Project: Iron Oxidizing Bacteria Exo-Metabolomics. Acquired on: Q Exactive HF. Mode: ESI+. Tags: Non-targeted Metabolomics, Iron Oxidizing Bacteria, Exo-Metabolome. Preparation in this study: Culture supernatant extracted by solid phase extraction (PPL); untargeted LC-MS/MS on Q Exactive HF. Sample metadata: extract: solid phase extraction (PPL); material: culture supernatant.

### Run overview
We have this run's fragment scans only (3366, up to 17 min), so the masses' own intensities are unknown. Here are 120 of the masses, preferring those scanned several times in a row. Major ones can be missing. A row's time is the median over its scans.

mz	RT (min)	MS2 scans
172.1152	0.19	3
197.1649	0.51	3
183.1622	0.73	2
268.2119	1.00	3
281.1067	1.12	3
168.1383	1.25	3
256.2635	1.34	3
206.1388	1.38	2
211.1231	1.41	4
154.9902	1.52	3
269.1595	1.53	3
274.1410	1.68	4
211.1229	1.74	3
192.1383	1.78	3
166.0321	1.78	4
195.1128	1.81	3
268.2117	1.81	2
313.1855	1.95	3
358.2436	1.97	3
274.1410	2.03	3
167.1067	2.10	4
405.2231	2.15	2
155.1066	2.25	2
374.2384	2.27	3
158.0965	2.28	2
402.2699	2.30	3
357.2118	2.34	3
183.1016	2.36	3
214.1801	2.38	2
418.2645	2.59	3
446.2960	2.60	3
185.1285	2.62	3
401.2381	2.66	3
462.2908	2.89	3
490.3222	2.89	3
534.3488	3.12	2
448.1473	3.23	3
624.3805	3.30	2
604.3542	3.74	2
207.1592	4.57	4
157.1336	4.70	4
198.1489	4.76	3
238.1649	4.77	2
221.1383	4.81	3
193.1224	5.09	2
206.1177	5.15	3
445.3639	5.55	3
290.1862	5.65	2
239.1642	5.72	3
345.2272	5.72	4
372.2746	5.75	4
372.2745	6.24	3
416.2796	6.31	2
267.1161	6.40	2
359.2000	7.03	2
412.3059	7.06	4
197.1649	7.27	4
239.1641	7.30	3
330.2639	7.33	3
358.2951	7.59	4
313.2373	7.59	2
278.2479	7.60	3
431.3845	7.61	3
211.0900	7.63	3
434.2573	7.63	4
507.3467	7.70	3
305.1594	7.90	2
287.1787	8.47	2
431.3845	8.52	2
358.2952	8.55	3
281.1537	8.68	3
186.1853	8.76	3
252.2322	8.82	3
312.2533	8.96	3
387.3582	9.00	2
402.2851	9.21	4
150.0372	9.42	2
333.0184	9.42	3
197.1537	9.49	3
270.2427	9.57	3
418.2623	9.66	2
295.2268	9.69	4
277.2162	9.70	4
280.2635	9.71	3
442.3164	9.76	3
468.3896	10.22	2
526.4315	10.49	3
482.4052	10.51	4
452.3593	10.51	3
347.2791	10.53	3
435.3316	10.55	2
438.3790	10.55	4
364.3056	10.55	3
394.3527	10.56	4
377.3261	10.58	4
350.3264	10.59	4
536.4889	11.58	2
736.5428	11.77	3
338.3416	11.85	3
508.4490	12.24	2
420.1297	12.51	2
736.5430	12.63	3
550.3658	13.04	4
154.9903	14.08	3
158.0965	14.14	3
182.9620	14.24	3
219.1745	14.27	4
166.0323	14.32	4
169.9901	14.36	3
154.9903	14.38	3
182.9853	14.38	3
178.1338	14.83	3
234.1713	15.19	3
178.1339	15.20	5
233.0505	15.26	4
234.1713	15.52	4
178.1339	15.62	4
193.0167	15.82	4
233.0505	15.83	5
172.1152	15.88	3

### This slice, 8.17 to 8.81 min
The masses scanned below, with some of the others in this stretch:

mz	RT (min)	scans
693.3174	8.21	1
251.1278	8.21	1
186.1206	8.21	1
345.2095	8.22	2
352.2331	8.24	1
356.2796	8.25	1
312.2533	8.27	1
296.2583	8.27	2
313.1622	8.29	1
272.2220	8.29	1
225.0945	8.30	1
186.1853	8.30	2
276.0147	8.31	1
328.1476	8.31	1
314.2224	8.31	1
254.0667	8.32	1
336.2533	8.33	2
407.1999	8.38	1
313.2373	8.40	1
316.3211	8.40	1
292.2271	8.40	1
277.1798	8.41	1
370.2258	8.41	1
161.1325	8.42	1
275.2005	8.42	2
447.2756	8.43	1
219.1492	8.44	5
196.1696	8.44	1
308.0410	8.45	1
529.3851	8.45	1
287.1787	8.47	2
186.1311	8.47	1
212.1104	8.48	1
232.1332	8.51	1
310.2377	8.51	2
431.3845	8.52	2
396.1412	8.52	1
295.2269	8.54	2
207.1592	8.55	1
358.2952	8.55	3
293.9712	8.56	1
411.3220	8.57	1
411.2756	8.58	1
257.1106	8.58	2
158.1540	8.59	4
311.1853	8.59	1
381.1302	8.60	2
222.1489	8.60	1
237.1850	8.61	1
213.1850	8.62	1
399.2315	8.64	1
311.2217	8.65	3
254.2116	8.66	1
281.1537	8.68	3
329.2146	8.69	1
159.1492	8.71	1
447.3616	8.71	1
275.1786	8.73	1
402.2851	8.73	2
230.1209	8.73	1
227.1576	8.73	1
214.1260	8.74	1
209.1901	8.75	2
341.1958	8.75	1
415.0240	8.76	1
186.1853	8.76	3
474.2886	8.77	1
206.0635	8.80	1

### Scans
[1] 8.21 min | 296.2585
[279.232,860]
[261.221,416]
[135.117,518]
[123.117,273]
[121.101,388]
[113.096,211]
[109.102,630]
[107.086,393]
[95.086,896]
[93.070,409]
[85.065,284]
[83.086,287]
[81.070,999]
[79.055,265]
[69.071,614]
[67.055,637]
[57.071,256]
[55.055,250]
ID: The ion is C18H34NO2+. (p = 1.00).
Peaks: 279.232: C18H31O2+ loss of NH3 | 261.221: C18H29O+ loss of H2O + NH3 | 135.117: C10H15+ loss of C8H19NO2 | 123.117: C9H15+ loss of C9H19NO2 | 121.101: C9H13+ loss of C9H21NO2 | 113.096: C7H13O+ loss of C11H21NO | 109.102: C8H13+ loss of C10H21NO2 | 107.086: C8H11+ loss of C10H23NO2 | 95.086: C7H11+ | 93.070: C7H9+ | 85.065: C5H9O+ | 83.086: C6H11+ | 81.070: C6H9+ | 79.055: C6H7+ | 69.071: C5H9+ | 67.055: C5H7+ | 57.071: C4H9+ | 55.055: C4H7+

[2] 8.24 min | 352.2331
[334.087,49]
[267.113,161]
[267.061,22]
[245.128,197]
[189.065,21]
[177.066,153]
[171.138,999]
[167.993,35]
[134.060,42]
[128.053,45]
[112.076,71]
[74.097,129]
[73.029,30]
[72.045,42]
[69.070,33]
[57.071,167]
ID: Best ion formula, uncertain: C16H34NO7+. (p = 0.78).
Candidates for C16H30O7 [M+NH4]+, with the chance of each: 3-O-rhamnopyranosyl-3-hydroxydecanoic acid, CCCCCCCC(CC(=O)O)OC1OC(C)C(O)C(O)C1O (0.06) | COC(=O)CCCCCCCCOC1CC(O)C(O)C(CO)O1 (0.04) | something else (0.90)
Peaks: 171.138: C10H19O2+ loss of C6H15NO5 | 57.071: C4H9+

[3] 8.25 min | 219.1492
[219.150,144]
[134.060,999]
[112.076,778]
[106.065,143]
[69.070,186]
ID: Ion C13H19N2O+, likely [M+H]+ of C13H18N2O; structure open. (p = 0.96).
Candidates for C13H18N2O [M+H]+, with the chance of each: N-methyl-N-phenylpiperidine-1-carboxamide, CN(C(=O)N1CCCCC1)c1ccccc1 (0.16) | something else (0.84)
Peaks: 219.150: precursor | 134.060: C8H8NO+ loss of C5H11N | 112.076: C6H10NO+ loss of C7H9N | 106.065: C7H8N+ loss of C6H11NO | 69.070: C5H9+ loss of C8H10N2O

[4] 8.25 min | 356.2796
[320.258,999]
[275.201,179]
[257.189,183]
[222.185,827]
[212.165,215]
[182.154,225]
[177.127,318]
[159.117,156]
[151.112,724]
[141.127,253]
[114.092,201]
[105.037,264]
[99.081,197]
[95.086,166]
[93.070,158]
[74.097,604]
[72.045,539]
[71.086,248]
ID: Ion C20H38NO4+, likely [M+H]+ of C20H37NO4; structure open. (p = 0.86).
Peaks: 275.201: C18H27O2+ | 222.185: C14H24NO+ loss of C6H14O3 | 212.165: C12H22NO2+ loss of C8H16O2 | 182.154: C11H20NO+ loss of C9H18O3 | 177.127: C12H17O+ | 159.117: C12H15+ | 151.112: C10H15O+ | 141.127: C9H17O+ | 114.092: C6H12NO+ | 99.081: C6H11O+ | 95.086: C7H11+ | 93.070: C7H9+ | 74.097: C4H12N+ | 72.045: C3H6NO+ | 71.086: C5H11+

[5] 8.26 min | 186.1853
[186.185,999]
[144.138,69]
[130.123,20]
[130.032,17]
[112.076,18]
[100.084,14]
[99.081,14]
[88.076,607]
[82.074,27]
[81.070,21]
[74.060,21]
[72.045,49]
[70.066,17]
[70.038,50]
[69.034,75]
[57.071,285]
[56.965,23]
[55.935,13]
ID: Ion C11H24NO+, likely [M+H]+ of C11H23NO; structure open. (p = 0.92).
Peaks: 186.185: precursor | 144.138: C8H18NO+ loss of C3H6 | 88.076: C4H10NO+ loss of C7H14 | 72.045: C3H6NO+ loss of C8H18 | 69.034: C4H5O+ | 57.071: C4H9+ loss of C7H15NO

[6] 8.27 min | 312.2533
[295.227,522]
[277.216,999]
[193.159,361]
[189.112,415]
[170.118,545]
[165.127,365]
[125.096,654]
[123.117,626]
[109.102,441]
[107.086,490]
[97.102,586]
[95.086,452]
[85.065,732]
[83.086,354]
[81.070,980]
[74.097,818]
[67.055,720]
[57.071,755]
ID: The ion is C18H34NO3+. (p = 0.98).
Peaks: 295.227: C18H31O3+ loss of NH3 | 277.216: C18H29O2+ loss of H2O + NH3 | 193.159: C13H21O+ loss of C5H13NO2 | 170.118: C9H16NO2+ loss of C9H18O | 165.127: C11H17O+ loss of C7H17NO2 | 125.096: C8H13O+ loss of C10H21NO2 | 123.117: C9H15+ loss of C9H19NO3 | 109.102: C8H13+ | 107.086: C8H11+ | 97.102: C7H13+ | 95.086: C7H11+ | 85.065: C5H9O+ | 83.086: C6H11+ | 81.070: C6H9+ | 74.097: C4H12N+ | 67.055: C5H7+ | 57.071: C4H9+

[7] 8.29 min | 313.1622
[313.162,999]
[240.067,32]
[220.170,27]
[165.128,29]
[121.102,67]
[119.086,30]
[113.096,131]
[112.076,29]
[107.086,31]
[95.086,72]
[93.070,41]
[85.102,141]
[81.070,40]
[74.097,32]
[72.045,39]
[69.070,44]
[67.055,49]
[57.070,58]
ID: Best ion formula, uncertain: C14H26NaO6+. This ion alone may not settle the call. (p = 0.56).
Peaks: 313.162: precursor | 165.128: C11H17O+ | 121.102: C9H13+ | 119.086: C9H11+ | 113.096: C7H13O+ | 107.086: C8H11+ | 95.086: C7H11+ | 93.070: C7H9+ | 85.102: C6H13+ | 81.070: C6H9+ | 69.070: C5H9+ | 67.055: C5H7+ | 57.070: C4H9+

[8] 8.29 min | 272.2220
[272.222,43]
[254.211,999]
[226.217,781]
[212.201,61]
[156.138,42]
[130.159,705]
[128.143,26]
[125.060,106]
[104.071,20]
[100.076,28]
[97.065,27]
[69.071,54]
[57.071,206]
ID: Ion C15H30NO3+, likely [M+H]+ of C15H29NO3; structure open. (p = 0.99). Class: Fatty Acyls.
Candidates for C15H29NO3 [M+H]+, with the chance of each: 7-(octylamino)-7-oxoheptanoic acid, CCCCCCCCNC(=O)CCCCCC(=O)O (0.10) | CCCCN(CCCC)C(=O)CCCCCC(=O)O (in silico) (0.09) | something else (0.81)
Peaks: 272.222: precursor | 254.211: C15H28NO2+ loss of H2O | 226.217: C14H28NO+ loss of CH2O2 | 212.201: C13H26NO+ loss of C2H4O2 | 156.138: C9H18NO+ loss of C6H12O2 | 130.159: C8H20N+ loss of C7H10O3 | 125.060: C7H9O2+ | 69.071: C5H9+ | 57.071: C4H9+

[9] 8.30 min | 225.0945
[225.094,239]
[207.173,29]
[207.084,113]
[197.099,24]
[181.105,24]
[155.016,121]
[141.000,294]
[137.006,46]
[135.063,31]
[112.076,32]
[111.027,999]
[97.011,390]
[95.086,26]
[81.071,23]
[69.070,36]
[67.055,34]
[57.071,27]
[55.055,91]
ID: The ion is C12H17O2S+. (p = 0.99).
Peaks: 225.094: precursor | 207.084: C12H15OS+ loss of H2O | 155.016: C7H7O2S+ loss of C5H10 | 141.000: C6H5O2S+ loss of C6H12 | 137.006: C7H5OS+ loss of C5H12O | 111.027: C6H7S+ loss of C6H10O2 | 97.011: C5H5S+ loss of C7H12O2 | 55.055: C4H7+ loss of C8H10O2S

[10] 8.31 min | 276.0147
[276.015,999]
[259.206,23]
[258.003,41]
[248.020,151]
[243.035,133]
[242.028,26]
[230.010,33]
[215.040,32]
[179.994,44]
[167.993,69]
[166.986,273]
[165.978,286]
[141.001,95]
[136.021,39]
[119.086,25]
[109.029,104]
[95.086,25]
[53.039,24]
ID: Ion C13H10NO2S2+, likely [M+H]+ of C13H9NO2S2; structure open. (p = 0.91). Class: Benzothiazoles.
Peaks: 276.015: precursor | 248.020: C12H10NOS2+ loss of CO | 243.035: C13H9NO2S+• | 242.028: C13H8NO2S+ loss of H2S | 230.010: C12H8NS2+ loss of CH2O2 | 215.040: C12H9NOS+• | 179.994: C8H6NS2+ loss of C5H4O2 | 167.993: C7H6NS2+ loss of C6H4O2 | 166.986: C7H5NS2+• | 165.978: C7H4NS2+ loss of C6H6O2 | 141.001: C6H5O2S+ loss of C7H5NS | 136.021: C7H6NS+ loss of C6H4O2S | 109.029: C6H5O2+ loss of C7H5NS2 | 53.039: C4H5+

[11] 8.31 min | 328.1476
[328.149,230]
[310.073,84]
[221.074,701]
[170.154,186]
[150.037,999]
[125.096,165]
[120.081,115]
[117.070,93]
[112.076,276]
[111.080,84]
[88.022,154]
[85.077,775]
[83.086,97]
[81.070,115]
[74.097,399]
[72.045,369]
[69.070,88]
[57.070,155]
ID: Tentative formulas, best first: C18H22N3OS+ 0.71. If right, neutral C18H21N3OS, [M+H]+. Assuming C18H22N3OS+: assigned product ions: 221.074 C11H13N2OS+, 150.037 C8H8NS+, 125.096 C8H13O+, 120.081 C8H10N+, 117.070 C9H9+, 112.076 C6H10NO+, 111.080 C7H11O+, 88.022 C3H6NS+, 85.077 C4H9N2+, 83.086 C6H11+, 81.070 C6H9+, 74.097 C4H12N+, 72.045 C3H6NO+, 69.070 C5H9+, 57.070 C4H9+.

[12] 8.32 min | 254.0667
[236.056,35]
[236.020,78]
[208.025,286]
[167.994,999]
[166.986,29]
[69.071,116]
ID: Ion C12H16NOS2+, likely [M+H]+ of C12H15NOS2; structure open. (p = 0.94). Class: Benzothiazoles.
Candidates for C12H15NOS2 [M+H]+, with the chance of each: 4-(1,3-benzothiazol-2-ylsulfanyl)-2-methylbutan-2-ol, CC(C)(O)CCSc1nc2ccccc2s1 (0.14) | something else (0.86)
Peaks: 208.025: C10H10NS2+ loss of C2H6O | 167.994: C7H6NS2+ loss of C5H10O | 69.071: C5H9+ loss of C7H7NOS2

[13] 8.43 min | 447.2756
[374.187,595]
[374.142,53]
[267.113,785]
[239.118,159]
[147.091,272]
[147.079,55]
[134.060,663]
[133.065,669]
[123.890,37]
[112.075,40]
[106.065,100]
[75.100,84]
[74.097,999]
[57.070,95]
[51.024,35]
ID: Best ion formula, uncertain: C27H35N4O2+. (p = 0.55).
Peaks: 374.187: C23H24N3O2+ loss of C4H11N | 267.113: C16H15N2O2+ loss of C11H20N2 | 239.118: C15H15N2O+ | 147.091: C9H11N2+ | 134.060: C8H8NO+ | 133.065: C9H9O+ | 106.065: C7H8N+ | 74.097: C4H12N+ | 57.070: C4H9+

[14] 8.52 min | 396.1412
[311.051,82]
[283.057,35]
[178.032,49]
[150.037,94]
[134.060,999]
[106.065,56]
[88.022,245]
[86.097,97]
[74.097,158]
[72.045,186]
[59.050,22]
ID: Tentative formulas, best first: C18H26N3O3S2+ 0.54; C26H22NOS+ 0.13. If right, neutral C18H25N3O3S2, [M+H]+. Assuming C18H26N3O3S2+: peaks explained: 178.032 C9H8NOS+, 150.037 C8H8NS+, 134.060 C8H8NO+, 106.065 C7H8N+, 88.022 C3H6NS+, 86.097 C5H12N+, 74.097 C4H12N+, 72.045 C3H6NO+.

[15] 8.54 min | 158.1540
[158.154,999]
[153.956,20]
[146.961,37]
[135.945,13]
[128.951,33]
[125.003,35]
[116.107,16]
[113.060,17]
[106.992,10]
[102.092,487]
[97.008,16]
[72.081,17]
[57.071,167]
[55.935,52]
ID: Ion C9H20NO+, likely [M+H]+ of C9H19NO; structure open. (p = 0.87).
Candidates for C9H19NO [M+H]+, with the chance of each: 3-methyl-N-(2-methylpropyl)butanamide, CC(C)CNC(=O)CC(C)C (0.06) | N-(2-methylpropyl)pentanamide, CCCCC(=O)NCC(C)C (0.06) | N,N-dibutylformamide, CCCCN(C=O)CCCC (0.05) | something else (0.83)
Peaks: 158.154: precursor | 102.092: C5H12NO+ loss of C4H8 | 57.071: C4H9+ loss of C5H11NO

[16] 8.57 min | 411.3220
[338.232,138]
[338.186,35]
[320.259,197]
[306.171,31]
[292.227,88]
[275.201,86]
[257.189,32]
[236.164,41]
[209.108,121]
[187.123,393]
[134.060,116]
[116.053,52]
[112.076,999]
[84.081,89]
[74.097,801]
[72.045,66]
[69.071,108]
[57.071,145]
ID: Ion C23H43N2O4+, likely [M+H]+ of C23H42N2O4; structure open. (p = 0.80).
Peaks: 320.259: C20H34NO2+ loss of C3H9NO2 | 292.227: C18H30NO2+ loss of C5H13NO2 | 187.123: C12H15N2+ | 134.060: C8H8NO+ | 112.076: C6H10NO+ | 84.081: C5H10N+ | 74.097: C4H12N+ | 72.045: C3H6NO+ | 69.071: C5H9+ | 57.071: C4H9+

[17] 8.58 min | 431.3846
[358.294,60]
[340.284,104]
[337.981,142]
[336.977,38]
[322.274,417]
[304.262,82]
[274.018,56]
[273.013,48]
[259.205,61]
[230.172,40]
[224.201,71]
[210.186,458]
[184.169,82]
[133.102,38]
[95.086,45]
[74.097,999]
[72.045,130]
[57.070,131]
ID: Fragments with one fitting formula: 74.097 C4H12N+, 72.045 C3H6NO+, 57.070 C4H9+.

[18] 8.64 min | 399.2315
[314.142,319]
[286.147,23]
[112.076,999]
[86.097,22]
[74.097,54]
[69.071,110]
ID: Tentative formulas, best first: C20H35N2O4S+ 0.87. If right, neutral C20H34N2O4S, [M+H]+. Assuming C20H35N2O4S+: fragment formulas: 314.142 C15H24NO4S+, 112.076 C6H10NO+, 74.097 C4H12N+, 69.071 C5H9+.

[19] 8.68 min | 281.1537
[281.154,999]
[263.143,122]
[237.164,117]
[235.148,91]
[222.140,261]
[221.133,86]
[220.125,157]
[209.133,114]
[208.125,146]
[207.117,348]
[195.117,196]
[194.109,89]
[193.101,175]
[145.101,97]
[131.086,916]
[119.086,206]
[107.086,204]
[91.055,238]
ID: The ion is C19H21O2+. (p = 1.00).
Peaks: 281.154: precursor | 237.164: C18H21+ loss of CO2 | 235.148: C18H19+ loss of CH2O2 | 222.140: C17H18+• | 221.133: C17H17+ loss of C2H4O2 | 220.125: C17H16+• | 209.133: C16H17+ loss of C3H4O2 | 208.125: C16H16+• | 207.117: C16H15+ loss of C3H6O2 | 195.117: C15H15+ loss of C4H6O2 | 193.101: C15H13+ loss of C4H8O2 | 145.101: C11H13+ loss of C8H8O2 | 131.086: C10H11+ loss of C9H10O2 | 119.086: C9H11+ loss of C10H10O2 | 107.086: C8H11+ loss of C11H10O2 | 91.055: C7H7+ loss of C12H14O2

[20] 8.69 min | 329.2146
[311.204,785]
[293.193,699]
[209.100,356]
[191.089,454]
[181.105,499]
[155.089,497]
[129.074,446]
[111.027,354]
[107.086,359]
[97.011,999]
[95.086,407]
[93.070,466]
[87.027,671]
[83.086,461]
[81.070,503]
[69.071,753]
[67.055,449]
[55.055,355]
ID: Best ion formula, uncertain: C18H33O3S+. (p = 0.64).
Peaks: 311.204: C18H31O2S+ loss of H2O | 181.105: C11H17S+ loss of C7H16O3 | 155.089: C9H15S+ loss of C9H18O3 | 129.074: C7H13S+ | 111.027: C6H7S+ | 107.086: C8H11+ | 97.011: C5H5S+ | 95.086: C7H11+ | 93.070: C7H9+ | 87.027: C4H7S+ | 83.086: C6H11+ | 81.070: C6H9+ | 69.071: C5H9+ | 67.055: C5H7+ | 55.055: C4H7+

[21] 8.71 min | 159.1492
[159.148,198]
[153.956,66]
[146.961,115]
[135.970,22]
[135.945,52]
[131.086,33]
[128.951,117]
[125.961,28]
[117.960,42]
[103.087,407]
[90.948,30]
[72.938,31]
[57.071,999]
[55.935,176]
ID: Ion C8H19N2O+, likely [M+H]+ of C8H18N2O; structure open. The call may need more than this one scan. (p = 0.70).
Candidates for C8H18N2O [M+H]+, with the chance of each: N-Nitrosodibutylamine (NDBA), CCCCN(CCCC)N=O (0.15) | N,N-bis(2-methylpropyl)nitrous amide, CC(C)CN(CC(C)C)N=O (0.03) | something else (0.82)
Peaks: 103.087: C4H11N2O+ loss of C4H8 | 57.071: C4H9+ loss of C4H10N2O

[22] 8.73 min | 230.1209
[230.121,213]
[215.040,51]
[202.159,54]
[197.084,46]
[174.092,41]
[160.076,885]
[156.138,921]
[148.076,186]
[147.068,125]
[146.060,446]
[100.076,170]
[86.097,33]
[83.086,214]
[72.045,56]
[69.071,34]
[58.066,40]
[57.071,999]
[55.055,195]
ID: Best ion formula, uncertain: C11H20NO2S+. (p = 0.66).
Peaks: 230.121: precursor | 156.138: C9H18NO+ loss of C2H2OS | 148.076: C9H10NO+ | 100.076: C5H10NO+ loss of C6H10OS | 83.086: C6H11+ loss of C5H9NO2S | 72.045: C3H6NO+ loss of C8H14OS | 58.066: C3H8N+ loss of C8H12O2S | 57.071: C4H9+ loss of C7H11NO2S | 55.055: C4H7+ loss of C7H13NO2S

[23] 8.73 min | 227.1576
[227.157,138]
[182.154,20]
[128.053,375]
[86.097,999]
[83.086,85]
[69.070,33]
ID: Ion C12H23N2S+, likely [M+H]+ of C12H22N2S; structure open. (p = 0.97).
Candidates for C12H22N2S [M+H]+, with the chance of each: N-cyclohexylpiperidine-1-carbothioamide, S=C(NC1CCCCC1)N1CCCCC1 (0.49) | something else (0.51)
Peaks: 227.157: precursor | 128.053: C6H10NS+ loss of C6H13N | 86.097: C5H12N+ loss of C7H11NS | 83.086: C6H11+ loss of C6H12N2S

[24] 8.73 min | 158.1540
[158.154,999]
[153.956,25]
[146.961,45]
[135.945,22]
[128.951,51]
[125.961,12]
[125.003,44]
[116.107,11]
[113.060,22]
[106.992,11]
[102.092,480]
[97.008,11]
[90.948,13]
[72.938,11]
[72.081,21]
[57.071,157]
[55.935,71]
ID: Ion C9H20NO+, likely [M+H]+ of C9H19NO; structure open. (p = 0.88).
Candidates for C9H19NO [M+H]+, with the chance of each: 3-methyl-N-(2-methylpropyl)butanamide, CC(C)CNC(=O)CC(C)C (0.06) | N-(2-methylpropyl)pentanamide, CCCCC(=O)NCC(C)C (0.06) | N,N-dibutylformamide, CCCCN(C=O)CCCC (0.05) | something else (0.83)
Peaks: 158.154: precursor | 102.092: C5H12NO+ loss of C4H8 | 72.081: C4H10N+ loss of C5H10O | 57.071: C4H9+ loss of C5H11NO

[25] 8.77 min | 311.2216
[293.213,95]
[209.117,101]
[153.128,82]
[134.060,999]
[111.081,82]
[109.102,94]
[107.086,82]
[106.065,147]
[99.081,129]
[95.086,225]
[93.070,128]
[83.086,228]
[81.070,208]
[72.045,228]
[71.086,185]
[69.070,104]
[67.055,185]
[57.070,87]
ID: The ion is C18H31O4+. (p = 1.00).
Peaks: 293.213: C18H29O3+ loss of H2O | 209.117: C12H17O3+ loss of C6H14O | 153.128: C10H17O+ loss of C8H14O3 | 111.081: C7H11O+ | 109.102: C8H13+ | 107.086: C8H11+ | 99.081: C6H11O+ | 95.086: C7H11+ | 93.070: C7H9+ | 83.086: C6H11+ | 81.070: C6H9+ | 71.086: C5H11+ | 69.070: C5H9+ | 67.055: C5H7+ | 57.070: C4H9+

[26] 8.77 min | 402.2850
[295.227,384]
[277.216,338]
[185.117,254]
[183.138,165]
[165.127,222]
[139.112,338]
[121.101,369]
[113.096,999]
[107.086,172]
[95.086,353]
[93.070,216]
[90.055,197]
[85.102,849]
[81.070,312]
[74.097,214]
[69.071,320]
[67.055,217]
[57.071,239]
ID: The ion is C21H40NO6+. (p = 0.91).
Peaks: 295.227: C18H31O3+ loss of C3H9NO3 | 277.216: C18H29O2+ | 185.117: C10H17O3+ | 183.138: C11H19O2+ | 165.127: C11H17O+ | 139.112: C9H15O+ | 121.101: C9H13+ | 113.096: C7H13O+ | 107.086: C8H11+ | 95.086: C7H11+ | 93.070: C7H9+ | 90.055: C3H8NO2+ | 85.102: C6H13+ | 81.070: C6H9+ | 74.097: C4H12N+ | 69.071: C5H9+ | 67.055: C5H7+ | 57.071: C4H9+

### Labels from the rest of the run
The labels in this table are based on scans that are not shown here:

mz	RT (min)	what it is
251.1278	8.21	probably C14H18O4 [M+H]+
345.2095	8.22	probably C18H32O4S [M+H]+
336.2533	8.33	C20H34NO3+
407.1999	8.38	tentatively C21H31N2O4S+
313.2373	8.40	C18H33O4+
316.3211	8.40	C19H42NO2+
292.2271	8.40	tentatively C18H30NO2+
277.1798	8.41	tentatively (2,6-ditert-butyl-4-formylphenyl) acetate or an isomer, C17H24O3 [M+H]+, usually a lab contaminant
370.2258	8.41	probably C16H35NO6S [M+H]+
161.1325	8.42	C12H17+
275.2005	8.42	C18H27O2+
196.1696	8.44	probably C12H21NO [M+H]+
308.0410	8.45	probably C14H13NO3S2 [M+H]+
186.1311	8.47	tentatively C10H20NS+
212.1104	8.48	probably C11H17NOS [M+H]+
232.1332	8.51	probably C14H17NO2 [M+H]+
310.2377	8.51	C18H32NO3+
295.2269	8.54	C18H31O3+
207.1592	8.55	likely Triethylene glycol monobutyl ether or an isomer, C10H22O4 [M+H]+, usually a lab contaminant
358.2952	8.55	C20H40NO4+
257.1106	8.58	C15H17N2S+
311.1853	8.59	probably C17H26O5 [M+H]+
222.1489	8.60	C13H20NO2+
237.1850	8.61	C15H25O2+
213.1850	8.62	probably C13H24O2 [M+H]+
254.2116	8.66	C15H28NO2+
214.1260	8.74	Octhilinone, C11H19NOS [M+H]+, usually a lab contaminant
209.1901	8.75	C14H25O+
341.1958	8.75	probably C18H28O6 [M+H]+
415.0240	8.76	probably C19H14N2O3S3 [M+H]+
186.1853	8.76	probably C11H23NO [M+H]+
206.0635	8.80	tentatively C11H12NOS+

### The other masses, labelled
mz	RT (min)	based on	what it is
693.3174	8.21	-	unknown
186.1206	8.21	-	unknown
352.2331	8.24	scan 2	tentatively C16H34NO7+
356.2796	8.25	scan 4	probably C20H37NO4 [M+H]+
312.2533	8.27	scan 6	C18H34NO3+
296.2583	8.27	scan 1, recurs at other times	C18H34NO2+ (perhaps background, or a peak's tail)
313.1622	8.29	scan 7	tentatively C14H26NaO6+
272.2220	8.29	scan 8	probably C15H29NO3 [M+H]+
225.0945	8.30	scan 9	C12H17O2S+
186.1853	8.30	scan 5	probably C11H23NO [M+H]+
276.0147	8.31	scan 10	probably C13H9NO2S2 [M+H]+
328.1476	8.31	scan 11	unknown
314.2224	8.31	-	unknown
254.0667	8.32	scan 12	probably C12H15NOS2 [M+H]+
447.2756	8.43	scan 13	tentatively C27H35N4O2+
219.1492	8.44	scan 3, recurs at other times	probably C13H18N2O [M+H]+ (perhaps background, or a peak's tail)
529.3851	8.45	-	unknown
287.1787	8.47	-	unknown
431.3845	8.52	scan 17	unknown
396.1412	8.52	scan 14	unknown
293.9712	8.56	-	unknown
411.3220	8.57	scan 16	probably C23H42N2O4 [M+H]+
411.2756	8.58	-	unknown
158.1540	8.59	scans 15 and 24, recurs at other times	probably C9H19NO [M+H]+ (perhaps background, or a peak's tail)
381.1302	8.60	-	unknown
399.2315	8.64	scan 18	unknown
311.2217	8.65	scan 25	C18H31O4+
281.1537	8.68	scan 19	C19H21O2+
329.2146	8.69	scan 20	tentatively C18H33O3S+
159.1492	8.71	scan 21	probably C8H18N2O [M+H]+
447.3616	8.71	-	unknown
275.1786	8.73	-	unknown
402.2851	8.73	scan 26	C21H40NO6+
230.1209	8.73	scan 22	tentatively C11H20NO2S+
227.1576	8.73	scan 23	probably C12H22N2S [M+H]+
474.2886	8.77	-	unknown